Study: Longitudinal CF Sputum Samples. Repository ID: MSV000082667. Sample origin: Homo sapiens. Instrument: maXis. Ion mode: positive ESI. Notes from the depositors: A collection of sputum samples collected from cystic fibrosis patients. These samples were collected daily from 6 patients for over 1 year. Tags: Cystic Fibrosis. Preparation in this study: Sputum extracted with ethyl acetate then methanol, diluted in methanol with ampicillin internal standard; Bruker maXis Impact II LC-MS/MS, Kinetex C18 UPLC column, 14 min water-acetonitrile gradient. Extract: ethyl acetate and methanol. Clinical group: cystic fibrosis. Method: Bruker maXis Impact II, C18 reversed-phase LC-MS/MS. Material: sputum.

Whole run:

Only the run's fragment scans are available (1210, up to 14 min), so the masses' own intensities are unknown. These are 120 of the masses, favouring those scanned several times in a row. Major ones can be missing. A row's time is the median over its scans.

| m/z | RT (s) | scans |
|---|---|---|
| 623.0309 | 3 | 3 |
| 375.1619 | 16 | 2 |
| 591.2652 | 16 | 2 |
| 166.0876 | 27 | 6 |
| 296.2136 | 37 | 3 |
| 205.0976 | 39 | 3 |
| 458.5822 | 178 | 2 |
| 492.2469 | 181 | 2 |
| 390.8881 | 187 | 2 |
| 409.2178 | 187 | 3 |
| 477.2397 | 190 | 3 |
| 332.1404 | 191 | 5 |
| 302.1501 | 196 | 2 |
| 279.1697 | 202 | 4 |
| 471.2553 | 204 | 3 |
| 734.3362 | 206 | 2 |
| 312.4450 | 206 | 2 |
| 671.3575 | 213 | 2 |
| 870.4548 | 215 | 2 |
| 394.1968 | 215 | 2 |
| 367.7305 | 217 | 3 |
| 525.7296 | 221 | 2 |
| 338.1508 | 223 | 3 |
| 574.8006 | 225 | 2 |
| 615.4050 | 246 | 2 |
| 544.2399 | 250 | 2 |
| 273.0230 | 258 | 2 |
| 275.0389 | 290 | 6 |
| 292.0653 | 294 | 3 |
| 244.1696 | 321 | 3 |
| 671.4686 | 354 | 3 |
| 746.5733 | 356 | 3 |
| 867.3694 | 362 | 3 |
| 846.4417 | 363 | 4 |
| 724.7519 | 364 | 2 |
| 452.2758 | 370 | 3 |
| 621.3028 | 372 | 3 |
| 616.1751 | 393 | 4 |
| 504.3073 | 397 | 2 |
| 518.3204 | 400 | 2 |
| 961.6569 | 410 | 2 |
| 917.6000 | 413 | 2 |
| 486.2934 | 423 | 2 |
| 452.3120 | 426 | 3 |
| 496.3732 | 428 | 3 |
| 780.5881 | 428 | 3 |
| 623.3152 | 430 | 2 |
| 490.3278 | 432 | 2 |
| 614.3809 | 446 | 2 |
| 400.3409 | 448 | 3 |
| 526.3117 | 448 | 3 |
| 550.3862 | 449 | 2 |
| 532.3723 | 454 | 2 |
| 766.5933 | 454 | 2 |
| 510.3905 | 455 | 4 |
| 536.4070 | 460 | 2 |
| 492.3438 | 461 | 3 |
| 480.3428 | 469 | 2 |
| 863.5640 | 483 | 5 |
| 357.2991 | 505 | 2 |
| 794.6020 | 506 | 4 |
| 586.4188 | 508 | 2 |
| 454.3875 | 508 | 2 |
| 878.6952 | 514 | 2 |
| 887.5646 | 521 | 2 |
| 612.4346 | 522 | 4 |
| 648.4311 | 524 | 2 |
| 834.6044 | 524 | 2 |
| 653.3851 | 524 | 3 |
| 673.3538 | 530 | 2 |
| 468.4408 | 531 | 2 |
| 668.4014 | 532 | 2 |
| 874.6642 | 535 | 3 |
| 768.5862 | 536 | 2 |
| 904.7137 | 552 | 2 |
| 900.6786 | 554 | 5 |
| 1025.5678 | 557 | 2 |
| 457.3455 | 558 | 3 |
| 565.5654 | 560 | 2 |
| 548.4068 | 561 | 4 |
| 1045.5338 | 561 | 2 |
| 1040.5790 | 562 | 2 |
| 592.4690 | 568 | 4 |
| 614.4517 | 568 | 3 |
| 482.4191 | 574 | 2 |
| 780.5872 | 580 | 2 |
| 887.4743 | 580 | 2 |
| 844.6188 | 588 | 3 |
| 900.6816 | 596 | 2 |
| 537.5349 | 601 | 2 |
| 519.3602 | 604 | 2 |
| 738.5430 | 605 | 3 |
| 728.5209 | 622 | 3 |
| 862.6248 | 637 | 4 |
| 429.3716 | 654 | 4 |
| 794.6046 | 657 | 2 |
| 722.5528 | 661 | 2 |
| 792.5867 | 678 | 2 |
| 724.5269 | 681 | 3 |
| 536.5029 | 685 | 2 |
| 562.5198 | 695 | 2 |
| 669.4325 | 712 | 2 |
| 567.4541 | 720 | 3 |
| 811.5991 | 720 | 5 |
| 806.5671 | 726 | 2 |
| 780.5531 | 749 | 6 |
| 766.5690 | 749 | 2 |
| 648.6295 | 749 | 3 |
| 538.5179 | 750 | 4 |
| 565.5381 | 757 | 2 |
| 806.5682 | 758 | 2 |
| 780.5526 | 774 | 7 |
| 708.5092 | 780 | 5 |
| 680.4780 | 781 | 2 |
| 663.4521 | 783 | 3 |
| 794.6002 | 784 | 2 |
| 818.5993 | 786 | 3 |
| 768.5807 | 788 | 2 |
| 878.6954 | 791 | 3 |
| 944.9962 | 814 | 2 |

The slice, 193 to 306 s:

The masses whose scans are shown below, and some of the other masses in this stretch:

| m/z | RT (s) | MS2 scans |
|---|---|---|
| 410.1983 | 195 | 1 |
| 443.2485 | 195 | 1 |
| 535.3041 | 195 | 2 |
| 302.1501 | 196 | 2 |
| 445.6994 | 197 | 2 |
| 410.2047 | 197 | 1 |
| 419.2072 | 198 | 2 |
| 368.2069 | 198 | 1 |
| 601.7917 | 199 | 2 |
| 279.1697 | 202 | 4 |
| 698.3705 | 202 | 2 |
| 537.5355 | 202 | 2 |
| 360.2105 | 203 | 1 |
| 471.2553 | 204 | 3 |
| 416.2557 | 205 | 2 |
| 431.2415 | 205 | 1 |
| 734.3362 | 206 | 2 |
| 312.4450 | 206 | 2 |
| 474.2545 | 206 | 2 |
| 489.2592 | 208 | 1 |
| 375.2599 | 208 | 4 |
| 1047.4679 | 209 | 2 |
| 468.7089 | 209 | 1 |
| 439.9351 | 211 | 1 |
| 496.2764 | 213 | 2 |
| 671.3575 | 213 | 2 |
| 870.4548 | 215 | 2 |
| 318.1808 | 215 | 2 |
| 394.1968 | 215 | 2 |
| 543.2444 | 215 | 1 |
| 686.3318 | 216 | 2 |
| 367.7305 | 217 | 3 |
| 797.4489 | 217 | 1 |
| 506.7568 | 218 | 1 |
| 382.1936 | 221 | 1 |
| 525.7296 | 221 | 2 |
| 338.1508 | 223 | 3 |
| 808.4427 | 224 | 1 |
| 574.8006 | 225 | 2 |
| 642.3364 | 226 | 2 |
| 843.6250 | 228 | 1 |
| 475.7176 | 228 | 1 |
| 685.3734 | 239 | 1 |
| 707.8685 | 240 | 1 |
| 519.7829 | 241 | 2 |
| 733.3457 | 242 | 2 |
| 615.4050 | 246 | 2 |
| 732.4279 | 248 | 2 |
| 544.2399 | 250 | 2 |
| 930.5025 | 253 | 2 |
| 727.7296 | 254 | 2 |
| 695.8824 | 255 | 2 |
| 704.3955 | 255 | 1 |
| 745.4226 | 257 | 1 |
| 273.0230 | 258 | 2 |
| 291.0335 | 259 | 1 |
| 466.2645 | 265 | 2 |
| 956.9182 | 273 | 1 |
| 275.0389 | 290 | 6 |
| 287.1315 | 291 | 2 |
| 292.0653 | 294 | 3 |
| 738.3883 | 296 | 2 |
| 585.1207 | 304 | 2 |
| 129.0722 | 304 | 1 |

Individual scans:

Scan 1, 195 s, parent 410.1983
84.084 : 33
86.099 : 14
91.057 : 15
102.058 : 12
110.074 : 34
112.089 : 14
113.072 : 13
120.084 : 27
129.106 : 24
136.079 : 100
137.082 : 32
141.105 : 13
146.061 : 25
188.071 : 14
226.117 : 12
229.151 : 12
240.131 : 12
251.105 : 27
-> Low-mass fragments fit 113.072 C5H9N2O+.

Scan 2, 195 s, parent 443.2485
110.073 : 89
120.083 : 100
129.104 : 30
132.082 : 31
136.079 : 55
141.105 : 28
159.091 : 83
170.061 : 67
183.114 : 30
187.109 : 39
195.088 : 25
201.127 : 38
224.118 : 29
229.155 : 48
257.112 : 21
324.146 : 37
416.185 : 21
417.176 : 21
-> Low-mass fragments fit 132.082 C9H10N+, 129.104 C6H13N2O+.

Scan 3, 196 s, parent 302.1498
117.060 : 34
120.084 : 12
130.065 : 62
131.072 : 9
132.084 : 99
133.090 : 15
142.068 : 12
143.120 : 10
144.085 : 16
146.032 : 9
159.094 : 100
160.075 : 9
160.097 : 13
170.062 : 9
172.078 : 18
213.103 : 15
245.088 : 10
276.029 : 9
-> Best ion formula, uncertain: C16H20N3O3+. Much of the strong signal is not assigned to this ion.

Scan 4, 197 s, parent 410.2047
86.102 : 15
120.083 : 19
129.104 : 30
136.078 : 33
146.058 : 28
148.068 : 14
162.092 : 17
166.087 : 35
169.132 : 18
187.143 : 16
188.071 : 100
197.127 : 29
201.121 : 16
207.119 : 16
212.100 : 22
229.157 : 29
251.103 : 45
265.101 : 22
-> Losses from the precursor: C12H20O10 to 86.102. Low-mass fragments fit 129.104 C6H13N2O+.

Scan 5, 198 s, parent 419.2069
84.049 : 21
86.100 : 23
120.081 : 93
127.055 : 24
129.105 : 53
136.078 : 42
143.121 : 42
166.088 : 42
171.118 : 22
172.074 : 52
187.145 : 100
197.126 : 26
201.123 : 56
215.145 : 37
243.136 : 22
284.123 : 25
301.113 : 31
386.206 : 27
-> Low-mass fragments fit 127.055 C10H7+, 120.081 C8H10N+. Commonly read as 120.081 (phenylalanine immonium), though other structures fit.

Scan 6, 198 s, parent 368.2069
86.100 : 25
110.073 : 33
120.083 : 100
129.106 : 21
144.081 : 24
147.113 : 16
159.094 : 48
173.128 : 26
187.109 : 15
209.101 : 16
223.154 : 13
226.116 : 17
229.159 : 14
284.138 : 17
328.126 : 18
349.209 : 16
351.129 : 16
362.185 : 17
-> Low-mass fragments fit 147.113 C6H15N2O2+, 144.081 C10H10N+.

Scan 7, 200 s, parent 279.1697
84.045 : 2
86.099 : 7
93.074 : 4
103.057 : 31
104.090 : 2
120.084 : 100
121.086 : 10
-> Composition C15H23N2O3+; not identified further. A better scan would help confirm this. Much of the strong signal is not assigned to this ion.

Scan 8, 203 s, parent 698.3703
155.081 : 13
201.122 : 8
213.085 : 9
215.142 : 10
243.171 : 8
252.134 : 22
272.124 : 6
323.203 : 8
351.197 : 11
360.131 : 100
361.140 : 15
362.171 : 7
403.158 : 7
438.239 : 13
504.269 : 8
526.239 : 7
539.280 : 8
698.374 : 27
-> Best ion formula, uncertain: C31H52N7O11+. A better scan would help confirm this.
Peak formulas, by exact mass: 155.081 C7H11N2O2+; 243.171 C12H23N2O3+; 252.134 C12H18N3O3+; 526.239 C24H36N3O10+; 698.374 precursor

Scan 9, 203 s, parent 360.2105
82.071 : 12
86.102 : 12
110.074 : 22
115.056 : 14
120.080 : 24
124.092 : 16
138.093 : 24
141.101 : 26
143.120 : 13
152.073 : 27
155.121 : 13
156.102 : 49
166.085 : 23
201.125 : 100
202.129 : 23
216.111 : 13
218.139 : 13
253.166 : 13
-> Best ion formula, uncertain: C16H30N3O6+. A better scan would help confirm this.
Peak formulas, by exact mass: 120.080 C8H10N+; 141.101 C7H13N2O+; 156.102 C8H14NO2+; 201.125 C9H17N2O3+; 218.139 C10H20NO4+; 253.166 C11H25O6+
Structure candidates for C16H29N3O6 [M+H]+, most likely first: 9% Asp-Ile-Leu, CCC(C)C(NC(=O)C(N)CC(=O)O)C(=O)NC(CC(C)C)C(=O)O; 7% Asp-Leu-Leu, CC(C)CC(NC(=O)C(CC(C)C)NC(=O)C(N)CC(=O)O)C(=O)O; 6% Asp-Ile-Ile, CCC(C)C(NC(=O)C(NC(=O)C(N)CC(=O)O)C(C)CC)C(=O)O; 5% Leu-Asp-Leu, CC(C)CC(N)C(=O)NC(CC(=O)O)C(=O)NC(CC(C)C)C(=O)O; 73% none of these

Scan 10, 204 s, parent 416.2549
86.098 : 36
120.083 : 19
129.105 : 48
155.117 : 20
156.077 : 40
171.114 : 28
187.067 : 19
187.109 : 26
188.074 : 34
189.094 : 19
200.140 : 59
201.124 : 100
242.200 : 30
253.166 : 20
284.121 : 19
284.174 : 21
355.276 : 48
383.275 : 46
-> Low-mass fragments fit 86.098 C5H12N+. Commonly read as 86.098 (leucine or isoleucine immonium), though other structures fit.

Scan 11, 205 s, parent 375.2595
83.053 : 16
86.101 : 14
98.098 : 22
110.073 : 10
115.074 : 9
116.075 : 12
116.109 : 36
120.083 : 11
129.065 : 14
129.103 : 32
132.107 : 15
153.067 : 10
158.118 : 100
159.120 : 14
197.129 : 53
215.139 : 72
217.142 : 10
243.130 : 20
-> Low-mass fragments fit 129.103 C6H13N2O+.

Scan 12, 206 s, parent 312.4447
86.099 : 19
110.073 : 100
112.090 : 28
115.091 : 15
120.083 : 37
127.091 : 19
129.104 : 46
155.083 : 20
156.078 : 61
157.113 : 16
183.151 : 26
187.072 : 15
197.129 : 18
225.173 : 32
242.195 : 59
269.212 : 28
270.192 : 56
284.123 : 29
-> Unassigned.

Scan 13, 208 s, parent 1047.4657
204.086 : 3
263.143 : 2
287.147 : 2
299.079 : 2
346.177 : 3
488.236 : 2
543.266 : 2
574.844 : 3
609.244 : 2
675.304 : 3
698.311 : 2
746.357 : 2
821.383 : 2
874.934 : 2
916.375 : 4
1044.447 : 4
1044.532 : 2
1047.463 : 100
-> Best ion formula, uncertain: C46H67N10O18+. This ion alone may not settle the call.
Peak formulas, by exact mass: 204.086 C8H14NO5+; 263.143 C19H19O+; 1047.463 precursor

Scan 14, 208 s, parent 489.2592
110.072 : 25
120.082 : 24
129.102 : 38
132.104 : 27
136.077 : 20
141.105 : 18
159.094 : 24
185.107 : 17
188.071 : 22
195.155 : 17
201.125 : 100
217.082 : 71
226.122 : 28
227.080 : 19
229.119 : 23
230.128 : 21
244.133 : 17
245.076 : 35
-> Low-mass fragments fit 120.082 C8H10N+. Commonly read as 120.082 (phenylalanine immonium), though other structures fit.

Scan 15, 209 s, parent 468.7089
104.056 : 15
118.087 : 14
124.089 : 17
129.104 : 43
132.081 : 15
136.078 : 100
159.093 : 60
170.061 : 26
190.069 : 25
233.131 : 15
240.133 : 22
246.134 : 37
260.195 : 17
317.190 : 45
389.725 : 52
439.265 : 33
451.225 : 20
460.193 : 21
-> Low-mass fragments fit 132.081 C9H10N+, 129.104 C6H13N2O+, 118.087 C5H12NO2+.

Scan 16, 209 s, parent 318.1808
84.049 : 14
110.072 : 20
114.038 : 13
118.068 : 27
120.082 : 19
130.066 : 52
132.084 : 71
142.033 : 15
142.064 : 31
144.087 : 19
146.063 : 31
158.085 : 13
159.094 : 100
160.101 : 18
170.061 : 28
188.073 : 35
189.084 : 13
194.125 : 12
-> Composition C17H24N3O3+; not identified further. Much of the strong signal is not assigned to this ion.

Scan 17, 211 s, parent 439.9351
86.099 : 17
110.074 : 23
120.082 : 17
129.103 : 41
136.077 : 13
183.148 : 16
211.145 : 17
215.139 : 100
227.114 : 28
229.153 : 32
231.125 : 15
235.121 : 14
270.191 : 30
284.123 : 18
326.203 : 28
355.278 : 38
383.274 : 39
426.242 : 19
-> Low-mass fragments fit 136.077 C8H10NO+, 120.082 C8H10N+. Commonly read as 120.082 (phenylalanine immonium), though other structures fit.

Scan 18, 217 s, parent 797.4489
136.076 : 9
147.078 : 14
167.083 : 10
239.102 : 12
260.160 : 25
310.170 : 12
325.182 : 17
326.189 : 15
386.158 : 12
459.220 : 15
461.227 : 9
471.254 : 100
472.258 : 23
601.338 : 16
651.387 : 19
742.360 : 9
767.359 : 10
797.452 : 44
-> Best ion formula, uncertain: C35H61N10O11+. A better scan would help confirm this.
Peak formulas, by exact mass: 136.076 C8H10NO+; 167.083 C8H11N2O2+; 797.452 precursor

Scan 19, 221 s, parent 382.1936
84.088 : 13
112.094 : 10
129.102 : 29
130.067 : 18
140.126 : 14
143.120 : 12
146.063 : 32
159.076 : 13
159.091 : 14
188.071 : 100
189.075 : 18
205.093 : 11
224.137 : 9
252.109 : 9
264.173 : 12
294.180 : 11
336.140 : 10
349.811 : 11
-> [M+Na]+ of C16H29N3O6; a weak lead is Asp-Leu-Ile, CCC(C)C(NC(=O)C(CC(C)C)NC(=O)C(N)CC(=O)O)C(=O)O or something close to it. Likely class: Polypeptides. This ion alone may not settle the call.
Peak formulas, by exact mass: 129.102 C6H13N2O+; 159.076 C6H11N2O3+; 188.071 C11H10NO2+; 224.137 C9H19N3NaO2+; 264.173 C14H22N3O2+; 336.140 C15H23NNaO6+ (loss of CH6N2)

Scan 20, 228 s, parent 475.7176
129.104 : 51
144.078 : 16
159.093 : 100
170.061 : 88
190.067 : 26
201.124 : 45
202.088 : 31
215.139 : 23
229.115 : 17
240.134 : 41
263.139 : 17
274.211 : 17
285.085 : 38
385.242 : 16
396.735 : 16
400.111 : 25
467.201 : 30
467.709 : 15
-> Low-mass fragments fit 129.104 C6H13N2O+.

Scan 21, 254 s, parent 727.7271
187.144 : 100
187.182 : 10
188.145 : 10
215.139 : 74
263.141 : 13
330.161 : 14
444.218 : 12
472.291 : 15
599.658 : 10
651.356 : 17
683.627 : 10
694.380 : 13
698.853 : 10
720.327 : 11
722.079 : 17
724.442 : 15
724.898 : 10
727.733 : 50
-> Candidate ion formulas, none certain: C45H95N2O4+ 0.11.

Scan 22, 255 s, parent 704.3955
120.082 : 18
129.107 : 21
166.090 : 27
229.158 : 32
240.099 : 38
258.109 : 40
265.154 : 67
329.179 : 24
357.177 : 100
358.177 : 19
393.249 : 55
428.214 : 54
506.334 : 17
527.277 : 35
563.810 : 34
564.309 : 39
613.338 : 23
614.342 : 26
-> Losses from the precursor: C3H9NO2 to 613.338. Low-mass fragments fit 120.082 C8H10N+. Commonly read as 120.082 (phenylalanine immonium), though other structures fit.

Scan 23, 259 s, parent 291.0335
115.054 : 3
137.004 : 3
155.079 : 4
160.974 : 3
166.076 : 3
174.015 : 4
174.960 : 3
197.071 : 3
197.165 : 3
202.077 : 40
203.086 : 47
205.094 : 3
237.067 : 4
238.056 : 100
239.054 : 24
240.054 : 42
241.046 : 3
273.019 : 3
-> Likely metal adduct ion.

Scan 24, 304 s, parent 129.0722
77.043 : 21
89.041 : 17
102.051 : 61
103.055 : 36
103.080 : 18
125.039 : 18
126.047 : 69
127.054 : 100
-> Low-mass fragments fit 103.055 C8H7+.

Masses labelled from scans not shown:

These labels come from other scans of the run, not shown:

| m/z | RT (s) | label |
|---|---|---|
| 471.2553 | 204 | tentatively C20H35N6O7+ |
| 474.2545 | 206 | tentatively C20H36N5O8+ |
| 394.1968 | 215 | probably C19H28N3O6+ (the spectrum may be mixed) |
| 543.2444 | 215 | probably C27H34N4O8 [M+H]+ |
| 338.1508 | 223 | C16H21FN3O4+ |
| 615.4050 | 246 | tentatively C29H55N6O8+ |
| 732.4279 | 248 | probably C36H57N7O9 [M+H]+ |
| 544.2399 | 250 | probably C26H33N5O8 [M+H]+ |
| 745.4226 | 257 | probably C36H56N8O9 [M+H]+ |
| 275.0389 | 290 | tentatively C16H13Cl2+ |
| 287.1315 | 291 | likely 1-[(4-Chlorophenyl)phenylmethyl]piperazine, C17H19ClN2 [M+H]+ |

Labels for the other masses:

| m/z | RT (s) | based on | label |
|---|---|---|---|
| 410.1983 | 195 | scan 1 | unknown |
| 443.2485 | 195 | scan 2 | unknown |
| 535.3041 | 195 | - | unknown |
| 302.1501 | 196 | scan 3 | tentatively C16H20N3O3+ (the spectrum may be mixed) |
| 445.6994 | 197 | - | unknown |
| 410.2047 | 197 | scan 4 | unknown |
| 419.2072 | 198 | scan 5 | unknown |
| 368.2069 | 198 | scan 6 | unknown |
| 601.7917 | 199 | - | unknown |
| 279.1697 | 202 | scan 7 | probably C15H23N2O3+ (the spectrum may be mixed) |
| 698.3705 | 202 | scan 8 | tentatively C31H52N7O11+ |
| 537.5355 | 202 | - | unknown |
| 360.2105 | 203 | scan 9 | tentatively C16H30N3O6+ |
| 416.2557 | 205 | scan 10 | unknown |
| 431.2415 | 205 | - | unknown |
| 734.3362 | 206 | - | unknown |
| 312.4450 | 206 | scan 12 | unknown |
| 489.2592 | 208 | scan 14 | unknown |
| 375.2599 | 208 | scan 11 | unknown |
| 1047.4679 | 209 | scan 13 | tentatively C46H67N10O18+ |
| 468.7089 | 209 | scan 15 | unknown |
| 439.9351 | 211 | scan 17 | unknown |
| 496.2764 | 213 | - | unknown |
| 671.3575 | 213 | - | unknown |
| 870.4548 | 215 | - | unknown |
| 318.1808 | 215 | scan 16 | probably C17H24N3O3+ (the spectrum may be mixed) |
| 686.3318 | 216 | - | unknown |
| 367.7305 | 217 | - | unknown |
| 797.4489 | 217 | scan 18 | tentatively C35H61N10O11+ |
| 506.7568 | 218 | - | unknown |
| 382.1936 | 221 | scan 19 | tentatively Asp-Leu-Ile or an isomer, C16H29N3O6 [M+Na]+ |
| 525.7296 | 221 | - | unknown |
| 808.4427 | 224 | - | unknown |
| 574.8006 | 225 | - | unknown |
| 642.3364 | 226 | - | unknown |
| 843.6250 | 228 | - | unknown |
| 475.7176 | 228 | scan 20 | unknown |
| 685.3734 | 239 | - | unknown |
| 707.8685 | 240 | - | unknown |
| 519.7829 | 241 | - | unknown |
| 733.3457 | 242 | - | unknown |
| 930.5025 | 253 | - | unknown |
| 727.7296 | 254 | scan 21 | unknown |
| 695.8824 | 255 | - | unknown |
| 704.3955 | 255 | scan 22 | unknown |
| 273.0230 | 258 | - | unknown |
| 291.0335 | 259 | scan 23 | probably a metal adduct ion |
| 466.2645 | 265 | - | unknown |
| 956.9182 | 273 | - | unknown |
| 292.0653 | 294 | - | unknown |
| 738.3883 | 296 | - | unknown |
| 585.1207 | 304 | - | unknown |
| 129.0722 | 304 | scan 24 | unknown |